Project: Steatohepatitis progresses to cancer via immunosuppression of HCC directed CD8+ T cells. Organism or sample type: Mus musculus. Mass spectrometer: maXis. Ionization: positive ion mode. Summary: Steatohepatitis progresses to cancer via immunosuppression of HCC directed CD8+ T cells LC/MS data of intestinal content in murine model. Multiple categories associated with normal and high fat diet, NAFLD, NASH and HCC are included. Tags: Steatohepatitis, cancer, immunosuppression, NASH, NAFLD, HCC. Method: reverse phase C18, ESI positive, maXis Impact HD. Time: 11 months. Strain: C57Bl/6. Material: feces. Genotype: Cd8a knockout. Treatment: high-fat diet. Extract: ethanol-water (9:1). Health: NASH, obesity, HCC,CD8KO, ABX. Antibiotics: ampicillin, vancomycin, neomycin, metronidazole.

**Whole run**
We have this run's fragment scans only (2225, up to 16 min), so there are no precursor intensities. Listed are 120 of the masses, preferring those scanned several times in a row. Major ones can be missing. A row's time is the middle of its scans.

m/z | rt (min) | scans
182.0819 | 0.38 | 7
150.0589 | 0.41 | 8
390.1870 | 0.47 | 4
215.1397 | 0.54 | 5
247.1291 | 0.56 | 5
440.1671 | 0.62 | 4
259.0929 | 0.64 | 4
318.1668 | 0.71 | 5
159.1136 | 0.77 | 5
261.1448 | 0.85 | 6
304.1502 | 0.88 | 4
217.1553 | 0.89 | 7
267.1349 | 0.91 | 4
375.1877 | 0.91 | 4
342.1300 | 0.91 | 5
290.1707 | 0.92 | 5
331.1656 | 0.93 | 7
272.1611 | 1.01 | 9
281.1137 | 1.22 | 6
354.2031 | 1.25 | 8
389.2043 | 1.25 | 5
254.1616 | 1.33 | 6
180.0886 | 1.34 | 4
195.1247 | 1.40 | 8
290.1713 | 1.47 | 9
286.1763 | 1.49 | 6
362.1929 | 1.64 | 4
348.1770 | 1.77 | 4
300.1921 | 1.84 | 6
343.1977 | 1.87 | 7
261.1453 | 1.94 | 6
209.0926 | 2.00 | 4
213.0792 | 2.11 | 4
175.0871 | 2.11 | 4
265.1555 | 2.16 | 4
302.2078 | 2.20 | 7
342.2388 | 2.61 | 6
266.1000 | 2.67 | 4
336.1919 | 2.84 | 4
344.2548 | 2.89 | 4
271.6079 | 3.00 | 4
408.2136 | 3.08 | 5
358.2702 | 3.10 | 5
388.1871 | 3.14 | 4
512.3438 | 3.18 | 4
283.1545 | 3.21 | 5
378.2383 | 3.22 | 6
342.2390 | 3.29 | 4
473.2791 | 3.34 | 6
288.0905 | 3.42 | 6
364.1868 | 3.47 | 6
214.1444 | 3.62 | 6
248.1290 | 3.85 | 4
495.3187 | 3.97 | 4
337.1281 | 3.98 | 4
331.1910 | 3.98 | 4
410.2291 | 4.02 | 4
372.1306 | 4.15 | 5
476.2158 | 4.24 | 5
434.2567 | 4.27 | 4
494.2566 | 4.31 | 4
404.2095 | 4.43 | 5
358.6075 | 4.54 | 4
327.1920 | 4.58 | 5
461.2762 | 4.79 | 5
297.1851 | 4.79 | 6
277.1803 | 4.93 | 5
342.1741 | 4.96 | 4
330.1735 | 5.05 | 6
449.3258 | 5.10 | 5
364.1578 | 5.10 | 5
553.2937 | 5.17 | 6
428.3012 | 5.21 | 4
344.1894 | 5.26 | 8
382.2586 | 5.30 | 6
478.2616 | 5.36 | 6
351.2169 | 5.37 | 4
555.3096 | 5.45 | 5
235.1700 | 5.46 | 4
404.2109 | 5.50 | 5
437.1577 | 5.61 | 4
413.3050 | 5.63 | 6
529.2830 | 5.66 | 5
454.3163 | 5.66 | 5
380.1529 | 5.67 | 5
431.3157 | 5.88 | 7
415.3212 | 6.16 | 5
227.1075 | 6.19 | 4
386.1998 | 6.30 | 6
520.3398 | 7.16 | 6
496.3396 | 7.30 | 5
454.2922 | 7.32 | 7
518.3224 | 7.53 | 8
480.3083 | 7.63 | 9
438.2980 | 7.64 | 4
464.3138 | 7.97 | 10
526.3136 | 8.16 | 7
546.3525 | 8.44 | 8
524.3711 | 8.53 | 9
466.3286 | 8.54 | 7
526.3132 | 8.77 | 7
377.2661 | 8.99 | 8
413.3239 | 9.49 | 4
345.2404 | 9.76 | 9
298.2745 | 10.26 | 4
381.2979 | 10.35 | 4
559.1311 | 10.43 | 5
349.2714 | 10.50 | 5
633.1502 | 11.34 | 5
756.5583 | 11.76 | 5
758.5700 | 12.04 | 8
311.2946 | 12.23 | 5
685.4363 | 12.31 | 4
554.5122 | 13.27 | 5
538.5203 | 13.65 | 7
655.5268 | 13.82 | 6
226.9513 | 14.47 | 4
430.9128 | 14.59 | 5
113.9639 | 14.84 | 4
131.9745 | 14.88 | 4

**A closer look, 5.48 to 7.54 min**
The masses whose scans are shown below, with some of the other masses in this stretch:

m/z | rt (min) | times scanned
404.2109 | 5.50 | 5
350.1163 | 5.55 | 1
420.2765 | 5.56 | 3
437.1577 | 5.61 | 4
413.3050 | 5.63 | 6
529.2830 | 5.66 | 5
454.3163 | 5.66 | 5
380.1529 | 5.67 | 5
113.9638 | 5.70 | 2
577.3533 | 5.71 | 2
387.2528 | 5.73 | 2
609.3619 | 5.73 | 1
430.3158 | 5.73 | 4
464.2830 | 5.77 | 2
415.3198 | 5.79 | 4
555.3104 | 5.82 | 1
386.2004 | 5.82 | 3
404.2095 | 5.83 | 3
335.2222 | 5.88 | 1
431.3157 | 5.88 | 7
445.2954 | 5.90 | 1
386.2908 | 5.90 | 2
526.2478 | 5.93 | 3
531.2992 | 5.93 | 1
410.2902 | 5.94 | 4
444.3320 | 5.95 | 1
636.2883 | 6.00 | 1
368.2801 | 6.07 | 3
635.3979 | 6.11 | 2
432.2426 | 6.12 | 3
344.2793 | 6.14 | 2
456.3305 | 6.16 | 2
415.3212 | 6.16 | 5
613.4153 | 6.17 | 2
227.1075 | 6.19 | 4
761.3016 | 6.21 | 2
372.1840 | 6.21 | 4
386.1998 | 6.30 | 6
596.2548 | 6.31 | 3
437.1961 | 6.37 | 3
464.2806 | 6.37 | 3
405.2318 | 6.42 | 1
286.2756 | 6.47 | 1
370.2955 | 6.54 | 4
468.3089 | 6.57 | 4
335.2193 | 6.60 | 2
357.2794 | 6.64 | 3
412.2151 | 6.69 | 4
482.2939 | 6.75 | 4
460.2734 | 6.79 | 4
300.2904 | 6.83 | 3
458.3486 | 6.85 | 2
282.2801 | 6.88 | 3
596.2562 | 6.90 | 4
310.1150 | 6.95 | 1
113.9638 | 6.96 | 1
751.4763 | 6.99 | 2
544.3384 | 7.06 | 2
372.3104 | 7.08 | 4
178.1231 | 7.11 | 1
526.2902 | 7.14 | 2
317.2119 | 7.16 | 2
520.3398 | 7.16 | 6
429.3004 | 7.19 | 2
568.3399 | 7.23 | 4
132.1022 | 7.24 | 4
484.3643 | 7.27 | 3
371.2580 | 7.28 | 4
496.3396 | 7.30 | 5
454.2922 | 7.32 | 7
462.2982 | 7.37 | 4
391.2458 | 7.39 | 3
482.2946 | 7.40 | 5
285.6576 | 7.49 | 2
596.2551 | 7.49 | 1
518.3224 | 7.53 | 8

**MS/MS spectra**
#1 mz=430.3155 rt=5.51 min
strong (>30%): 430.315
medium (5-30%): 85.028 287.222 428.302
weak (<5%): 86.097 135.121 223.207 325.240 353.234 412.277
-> [M+H]+ of CAR 16:1;O2, C23H43NO6 (rule-based lipid annotation). Only the carbons, unsaturation and extra oxygens of the chain are known.
Peak assignments:
  85.028: C4H5O2+
  86.097: C5H12N+
  223.207: C15H27O+
  287.222: C16H31O4+
  353.234: C20H33O5+
  430.315: C23H44NO6+ (precursor)

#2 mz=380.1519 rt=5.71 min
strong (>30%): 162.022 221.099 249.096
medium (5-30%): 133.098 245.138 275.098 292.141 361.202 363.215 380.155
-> No confident formula. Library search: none.

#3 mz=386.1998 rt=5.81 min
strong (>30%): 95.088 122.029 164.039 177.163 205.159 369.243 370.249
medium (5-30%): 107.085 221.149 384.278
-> Best ion formula, uncertain: C19H32NO5S+. A better scan would help confirm this. Estimated probability 0.81.
Peak assignments:
  107.085: C8H11+
  122.029: C3H8NO2S+
  164.039: C5H10NO3S+
  177.163: C13H21+
  205.159: C14H21O+

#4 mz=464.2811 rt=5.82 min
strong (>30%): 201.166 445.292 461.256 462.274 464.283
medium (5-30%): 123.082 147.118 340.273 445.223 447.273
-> Small ions: 123.082 C8H11O+. No confident formula. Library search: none.

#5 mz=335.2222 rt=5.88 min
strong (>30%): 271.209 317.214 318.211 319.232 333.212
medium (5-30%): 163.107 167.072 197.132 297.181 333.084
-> C20H31O4+; most likely C20H30O4 as [M+H]+. No structure assigned. Some main peaks are unassigned, so the spectrum may be mixed.

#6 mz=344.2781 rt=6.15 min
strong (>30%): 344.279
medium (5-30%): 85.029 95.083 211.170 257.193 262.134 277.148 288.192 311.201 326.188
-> Composition C19H38NO4+; not identified further. A better scan would help confirm this.

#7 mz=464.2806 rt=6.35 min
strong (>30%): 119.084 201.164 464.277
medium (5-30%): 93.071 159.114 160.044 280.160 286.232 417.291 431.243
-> Small ions: 93.071 C7H9+. No confident formula. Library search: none.

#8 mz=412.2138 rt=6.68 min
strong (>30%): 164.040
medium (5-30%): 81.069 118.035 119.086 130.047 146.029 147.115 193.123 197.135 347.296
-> Best ion formula, uncertain: C21H34NO5S+. A better scan would help confirm this. Some main peaks are unassigned, so the spectrum may be mixed.

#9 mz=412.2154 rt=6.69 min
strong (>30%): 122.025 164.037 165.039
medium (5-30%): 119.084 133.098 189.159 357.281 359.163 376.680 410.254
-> Best ion formula, uncertain: C21H34NO5S+. A better scan would help confirm this. Estimated probability 0.82.
Peak assignments:
  119.084: C9H11+
  122.025: C3H8NO2S+
  164.037: C5H10NO3S+

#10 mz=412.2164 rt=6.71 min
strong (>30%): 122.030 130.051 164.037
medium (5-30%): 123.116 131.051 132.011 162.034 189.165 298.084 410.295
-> Best ion formula, uncertain: C21H34NO5S+. A better scan would help confirm this. Estimated probability 0.82.
Peak assignments:
  123.116: C9H15+
  130.051: C5H8NO3+
  131.051: C9H7O+
  132.011: C4H6NO2S+
  164.037: C5H10NO3S+
  189.165: C14H21+

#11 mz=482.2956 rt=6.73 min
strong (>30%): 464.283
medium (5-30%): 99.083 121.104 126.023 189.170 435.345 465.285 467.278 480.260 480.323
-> Neutral losses: H2O to 464.283. Formula candidates: C26H44NO5S+ 0.33. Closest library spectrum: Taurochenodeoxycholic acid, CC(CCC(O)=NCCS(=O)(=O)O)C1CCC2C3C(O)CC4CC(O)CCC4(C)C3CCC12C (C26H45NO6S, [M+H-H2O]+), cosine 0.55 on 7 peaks; too weak to name it.

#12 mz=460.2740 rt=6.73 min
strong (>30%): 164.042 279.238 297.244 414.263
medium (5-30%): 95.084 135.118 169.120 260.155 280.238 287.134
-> Best ion formula, uncertain: C23H42NO6S+. A better scan would help confirm this. Estimated probability 0.84.
Peak assignments:
  135.118: C10H15+
  287.134: C14H23O4S+
  414.263: C22H40NO4S+ (loss of CH2O2)

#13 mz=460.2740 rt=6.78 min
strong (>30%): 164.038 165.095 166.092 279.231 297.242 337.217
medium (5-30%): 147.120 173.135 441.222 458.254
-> Best ion formula, uncertain: C23H42NO6S+. A better scan would help confirm this. Estimated probability 0.80.
Peak assignments:
  147.120: C8H19S+
  164.038: C5H10NO3S+
  165.095: C7H17O2S+
  173.135: C10H21S+
  279.231: C18H31O2+
  297.242: C18H33O3+
  337.217: C20H33O2S+

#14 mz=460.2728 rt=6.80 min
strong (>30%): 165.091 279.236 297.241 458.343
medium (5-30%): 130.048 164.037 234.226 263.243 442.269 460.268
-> Best ion formula, uncertain: C23H42NO6S+. A better scan would help confirm this. Estimated probability 0.82.
Peak assignments:
  130.048: C5H8NO3+
  164.037: C5H10NO3S+
  165.091: C10H13O2+
  297.241: C18H33O3+
  460.268: C23H42NO6S+ (precursor)

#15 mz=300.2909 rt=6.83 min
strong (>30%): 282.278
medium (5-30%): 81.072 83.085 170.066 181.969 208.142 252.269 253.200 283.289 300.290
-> C18H38NO2+; most likely C18H37NO2 as [M+H]+. No structure assigned. Estimated probability 0.79.
Peak assignments:
  83.085: C6H11+
  252.269: C17H34N+ (loss of CH4O2)
  282.278: C18H36NO+ (loss of H2O)
  300.290: C18H38NO2+ (precursor)

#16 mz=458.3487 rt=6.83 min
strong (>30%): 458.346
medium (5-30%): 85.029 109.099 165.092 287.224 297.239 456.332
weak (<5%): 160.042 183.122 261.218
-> Best ion formula, uncertain: C25H48NO6+. A better scan would help confirm this.

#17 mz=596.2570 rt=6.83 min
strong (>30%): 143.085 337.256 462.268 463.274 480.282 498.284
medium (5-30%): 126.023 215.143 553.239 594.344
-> Best ion formula, uncertain: C26H46NO10S2+. Estimated probability 0.82. Likely class: Steroids and steroid derivatives.
Peak assignments:
  126.023: C2H8NO3S+
  143.085: C11H11+
  215.143: C15H19O+
  498.284: C26H44NO6S+ (loss of H2O4S)
Possible structures for C26H45NO10S2 [M+H]+ (probability):
  14% 3-Sulfocholyltaurine, CC(CCC(=O)NCCS(=O)(=O)O)C1CCC2C3C(O)CC4CC(OS(=O)(=O)O)CCC4(C)C3CC(O)C12C
  5% CC(CCC(=O)NCCS(=O)(=O)O)C1CCC2C3C(OS(=O)(=O)O)CC4CC(O)CCC4(C)C3CC(O)C12C
  4% CC(CCC(=O)NCCS(=O)(=O)O)C1CCC2C3C(OS(=O)(=O)O)C(O)C4CC(O)CCC4(C)C3CCC12C
  77% not listed

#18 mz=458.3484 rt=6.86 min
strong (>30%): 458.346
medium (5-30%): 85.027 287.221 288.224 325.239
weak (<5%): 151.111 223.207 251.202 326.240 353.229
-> acylcarnitine; CAR 18:1;O2; C25H47NO6; [M+H]+.
Peak assignments:
  85.027: C4H5O2+
  151.111: C10H15O+
  223.207: C15H27O+
  251.202: C16H27O2+
  287.221: C16H31O4+
  325.239: C19H33O4+
  458.346: C25H48NO6+ (precursor)

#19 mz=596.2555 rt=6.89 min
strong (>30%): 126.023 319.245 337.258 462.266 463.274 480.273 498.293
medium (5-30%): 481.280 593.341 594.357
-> Best ion formula, uncertain: C26H46NO10S2+. Estimated probability 0.72. Likely class: Steroids and steroid derivatives.
Peak assignments:
  126.023: C2H8NO3S+
  463.274: C23H43O7S+
  498.293: C26H44NO6S+ (loss of H2O4S)
Possible structures for C26H45NO10S2 [M+H]+ (probability):
  10% 3-Sulfocholyltaurine, CC(CCC(=O)NCCS(=O)(=O)O)C1CCC2C3C(O)CC4CC(OS(=O)(=O)O)CCC4(C)C3CC(O)C12C
  6% CC(CCC(=O)NCCS(=O)(=O)O)C1CCC2C3C(OS(=O)(=O)O)CC4CC(O)CCC4(C)C3CC(O)C12C
  3% CC(CCC(=O)NCCS(=O)(=O)O)C1CCC2C3C(OS(=O)(=O)O)C(O)C4CC(O)CCC4(C)C3CCC12C
  81% not listed

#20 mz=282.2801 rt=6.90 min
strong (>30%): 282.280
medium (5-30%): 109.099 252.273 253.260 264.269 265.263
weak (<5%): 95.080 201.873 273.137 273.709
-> Best ion formula, uncertain: C18H36NO+.

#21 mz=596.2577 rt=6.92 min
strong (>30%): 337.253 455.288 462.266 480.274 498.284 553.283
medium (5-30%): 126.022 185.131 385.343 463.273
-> Best ion formula, uncertain: C26H46NO10S2+. Estimated probability 0.60. Likely class: Steroids and steroid derivatives.
Peak assignments:
  126.022: C2H8NO3S+
  185.131: C14H17+
  463.273: C23H43O7S+
  498.284: C26H44NO6S+ (loss of H2O4S)
Possible structures for C26H45NO10S2 [M+H]+ (probability):
  10% 3-Sulfocholyltaurine, CC(CCC(=O)NCCS(=O)(=O)O)C1CCC2C3C(O)CC4CC(OS(=O)(=O)O)CCC4(C)C3CC(O)C12C
  4% CC(CCC(=O)NCCS(=O)(=O)O)C1CCC2C3C(OS(=O)(=O)O)C(O)C4CC(O)CCC4(C)C3CCC12C
  86% not listed

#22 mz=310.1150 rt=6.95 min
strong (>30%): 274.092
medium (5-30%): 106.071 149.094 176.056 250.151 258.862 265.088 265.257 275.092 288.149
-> Best ion formula, uncertain: C11H20NO9+. A better scan would help confirm this. Some main peaks are unassigned, so the spectrum may be mixed.

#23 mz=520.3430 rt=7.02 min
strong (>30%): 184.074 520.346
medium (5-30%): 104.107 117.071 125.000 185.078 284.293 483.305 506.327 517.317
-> A weak lead: LPC 18:2, C26H50NO7P, [M+H]+. Estimated probability 0.58.
Peak assignments:
  104.107: C5H14NO+
  117.071: C9H9+
  125.000: C2H6O4P+
  284.293: C18H38NO+
  506.327: C25H49NO7P+ (loss of CH2)

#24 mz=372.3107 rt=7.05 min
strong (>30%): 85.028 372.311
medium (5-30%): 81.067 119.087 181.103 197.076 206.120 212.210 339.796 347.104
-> Composition C21H42NO4+; not identified further. A better scan would help confirm this.

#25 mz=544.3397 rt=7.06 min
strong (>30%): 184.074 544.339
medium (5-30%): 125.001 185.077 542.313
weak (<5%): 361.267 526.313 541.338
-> C28H51NO7P+; most likely C28H50NO7P as [M+H]+. No structure assigned. A better scan would help confirm this. Estimated probability 0.84.
Peak assignments:
  125.001: C2H6O4P+
  544.339: C28H51NO7P+ (precursor)

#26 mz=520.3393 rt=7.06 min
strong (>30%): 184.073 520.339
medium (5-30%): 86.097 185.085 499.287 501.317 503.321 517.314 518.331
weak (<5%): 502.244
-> A weak lead: LPC 18:2, C26H50NO7P, [M+H]+. Estimated probability 0.58.
Peak assignments:
  86.097: C5H12N+
  184.073: C5H15NO4P+
  520.339: C26H51NO7P+ (precursor)

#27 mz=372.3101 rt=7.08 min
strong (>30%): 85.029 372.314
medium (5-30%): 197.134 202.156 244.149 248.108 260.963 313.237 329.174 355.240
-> Composition C21H42NO4+; not identified further. A better scan would help confirm this.

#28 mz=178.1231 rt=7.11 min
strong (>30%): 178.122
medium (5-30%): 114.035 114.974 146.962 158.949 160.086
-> Best ion formula, uncertain: C11H16NO+.

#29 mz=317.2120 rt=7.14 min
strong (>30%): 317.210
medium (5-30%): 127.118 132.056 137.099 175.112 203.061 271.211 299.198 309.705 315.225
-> C20H29O3+; most likely C20H28O3 as [M+H]+. No structure assigned. Some main peaks are unassigned, so the spectrum may be mixed.

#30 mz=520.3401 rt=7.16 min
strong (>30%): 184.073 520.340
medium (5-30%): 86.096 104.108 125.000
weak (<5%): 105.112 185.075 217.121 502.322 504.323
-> C26H51NO7P+; most likely C26H50NO7P as [M+H]+. No structure assigned. Estimated probability 0.93. Likely class: Glycerophospholipids.
Peak assignments:
  86.096: C5H12N+
  104.108: C5H14NO+
  125.000: C2H6O4P+
  184.073: C5H15NO4P+
  520.340: C26H51NO7P+ (precursor)

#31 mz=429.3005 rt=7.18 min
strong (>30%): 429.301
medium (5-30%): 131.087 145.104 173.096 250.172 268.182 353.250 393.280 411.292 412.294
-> Composition C27H41O4+; not identified further. A better scan would help confirm this. Estimated probability 0.94.
Peak assignments:
  173.096: C12H13O+
  353.250: C24H33O2+ (loss of C3H8O2)
  393.280: C27H37O2+ (loss of 2 H2O)
  411.292: C27H39O3+ (loss of H2O)
  429.301: C27H41O4+ (precursor)

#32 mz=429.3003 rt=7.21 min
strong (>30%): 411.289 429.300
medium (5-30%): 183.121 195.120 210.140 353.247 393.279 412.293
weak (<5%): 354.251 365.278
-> Composition C27H41O4+; not identified further. Estimated probability 0.98.
Peak assignments:
  353.247: C24H33O2+ (loss of C3H8O2)
  393.279: C27H37O2+ (loss of 2 H2O)
  411.289: C27H39O3+ (loss of H2O)
  429.300: C27H41O4+ (precursor)

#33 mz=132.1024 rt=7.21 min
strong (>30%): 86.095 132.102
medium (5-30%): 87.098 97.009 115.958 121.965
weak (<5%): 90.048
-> Tentatively Leucine, CC(C)CC(N)C(=O)O or a related isomer (C6H13NO2, [M+H]+). Estimated probability 0.57. Likely class: Carboxylic acids and derivatives. A better scan would help confirm this.
Peak assignments:
  86.095: C5H12N+ (loss of CH2O2)
  132.102: C6H14NO2+ (precursor)

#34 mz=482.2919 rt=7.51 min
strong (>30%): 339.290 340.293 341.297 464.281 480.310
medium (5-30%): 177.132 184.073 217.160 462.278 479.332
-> Neutral losses: H2O to 464.281. No confident formula. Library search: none.

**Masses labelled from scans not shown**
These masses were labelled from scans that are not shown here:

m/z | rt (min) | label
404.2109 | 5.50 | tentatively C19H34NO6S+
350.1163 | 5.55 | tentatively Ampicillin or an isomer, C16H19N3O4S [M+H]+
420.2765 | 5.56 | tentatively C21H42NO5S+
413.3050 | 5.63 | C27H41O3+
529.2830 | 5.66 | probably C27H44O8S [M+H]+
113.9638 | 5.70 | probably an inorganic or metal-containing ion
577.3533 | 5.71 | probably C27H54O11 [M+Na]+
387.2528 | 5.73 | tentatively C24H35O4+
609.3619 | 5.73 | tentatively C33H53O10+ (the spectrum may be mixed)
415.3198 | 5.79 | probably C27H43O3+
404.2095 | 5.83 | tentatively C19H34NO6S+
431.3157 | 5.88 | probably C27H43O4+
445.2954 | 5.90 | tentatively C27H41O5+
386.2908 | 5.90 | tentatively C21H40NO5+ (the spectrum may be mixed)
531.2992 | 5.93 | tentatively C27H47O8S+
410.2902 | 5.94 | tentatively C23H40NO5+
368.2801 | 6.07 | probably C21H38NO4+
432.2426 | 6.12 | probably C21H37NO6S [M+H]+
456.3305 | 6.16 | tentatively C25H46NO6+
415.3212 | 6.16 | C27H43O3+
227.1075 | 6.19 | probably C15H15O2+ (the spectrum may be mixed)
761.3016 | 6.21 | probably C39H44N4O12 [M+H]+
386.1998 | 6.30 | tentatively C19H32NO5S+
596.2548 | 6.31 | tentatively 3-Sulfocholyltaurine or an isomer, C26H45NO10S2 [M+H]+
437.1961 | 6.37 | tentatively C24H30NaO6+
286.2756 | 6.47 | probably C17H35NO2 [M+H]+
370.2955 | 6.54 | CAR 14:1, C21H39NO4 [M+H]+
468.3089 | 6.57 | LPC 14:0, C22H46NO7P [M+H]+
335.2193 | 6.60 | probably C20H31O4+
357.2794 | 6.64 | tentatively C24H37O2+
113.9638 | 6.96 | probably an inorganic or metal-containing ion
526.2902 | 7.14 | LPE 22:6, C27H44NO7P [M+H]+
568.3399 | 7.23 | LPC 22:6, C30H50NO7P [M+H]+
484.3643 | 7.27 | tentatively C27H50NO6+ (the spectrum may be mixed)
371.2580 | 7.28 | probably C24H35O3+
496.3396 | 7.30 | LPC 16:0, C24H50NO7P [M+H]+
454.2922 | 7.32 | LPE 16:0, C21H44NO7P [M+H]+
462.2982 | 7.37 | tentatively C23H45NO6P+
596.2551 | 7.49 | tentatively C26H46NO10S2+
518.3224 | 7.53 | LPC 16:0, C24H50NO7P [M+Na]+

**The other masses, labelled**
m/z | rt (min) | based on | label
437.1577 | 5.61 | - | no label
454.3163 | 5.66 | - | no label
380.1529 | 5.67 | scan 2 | no label
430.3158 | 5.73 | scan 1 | CAR 16:1;O2, C23H43NO6 [M+H]+
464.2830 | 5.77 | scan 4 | no label
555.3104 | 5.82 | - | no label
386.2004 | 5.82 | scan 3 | tentatively C19H32NO5S+
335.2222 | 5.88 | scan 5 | probably C20H30O4 [M+H]+ (the spectrum may be mixed)
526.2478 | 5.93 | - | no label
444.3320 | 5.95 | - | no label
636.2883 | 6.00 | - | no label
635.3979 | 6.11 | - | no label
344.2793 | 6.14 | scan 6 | probably C19H38NO4+
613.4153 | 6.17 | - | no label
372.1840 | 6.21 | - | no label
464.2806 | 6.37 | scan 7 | no label
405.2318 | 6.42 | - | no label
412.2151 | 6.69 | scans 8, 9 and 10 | tentatively C21H34NO5S+ (the spectrum may be mixed)
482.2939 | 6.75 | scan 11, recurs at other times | no label (perhaps background, or a peak's tail)
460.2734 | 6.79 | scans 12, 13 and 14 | tentatively C23H42NO6S+
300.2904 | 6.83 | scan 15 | probably C18H37NO2 [M+H]+
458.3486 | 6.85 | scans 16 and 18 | CAR 18:1;O2, C25H47NO6 [M+H]+
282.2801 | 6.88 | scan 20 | tentatively C18H36NO+
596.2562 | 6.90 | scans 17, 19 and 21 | tentatively C26H46NO10S2+
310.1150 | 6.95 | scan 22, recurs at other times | tentatively C11H20NO9+ (the spectrum may be mixed) (perhaps background, or a peak's tail)
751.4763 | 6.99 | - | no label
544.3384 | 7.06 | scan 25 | probably C28H50NO7P [M+H]+
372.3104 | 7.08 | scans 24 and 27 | probably C21H42NO4+
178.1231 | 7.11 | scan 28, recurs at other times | tentatively C11H16NO+ (perhaps background, or a peak's tail)
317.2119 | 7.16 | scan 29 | probably C20H28O3 [M+H]+ (the spectrum may be mixed)
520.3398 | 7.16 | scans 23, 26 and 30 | tentatively LPC 18:2, C26H50NO7P [M+H]+
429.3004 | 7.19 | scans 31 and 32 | probably C27H41O4+
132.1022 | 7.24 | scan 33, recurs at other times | tentatively Leucine or an isomer, C6H13NO2 [M+H]+ (perhaps background, or a peak's tail)
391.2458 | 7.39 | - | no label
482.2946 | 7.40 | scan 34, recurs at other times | no label (perhaps background, or a peak's tail)
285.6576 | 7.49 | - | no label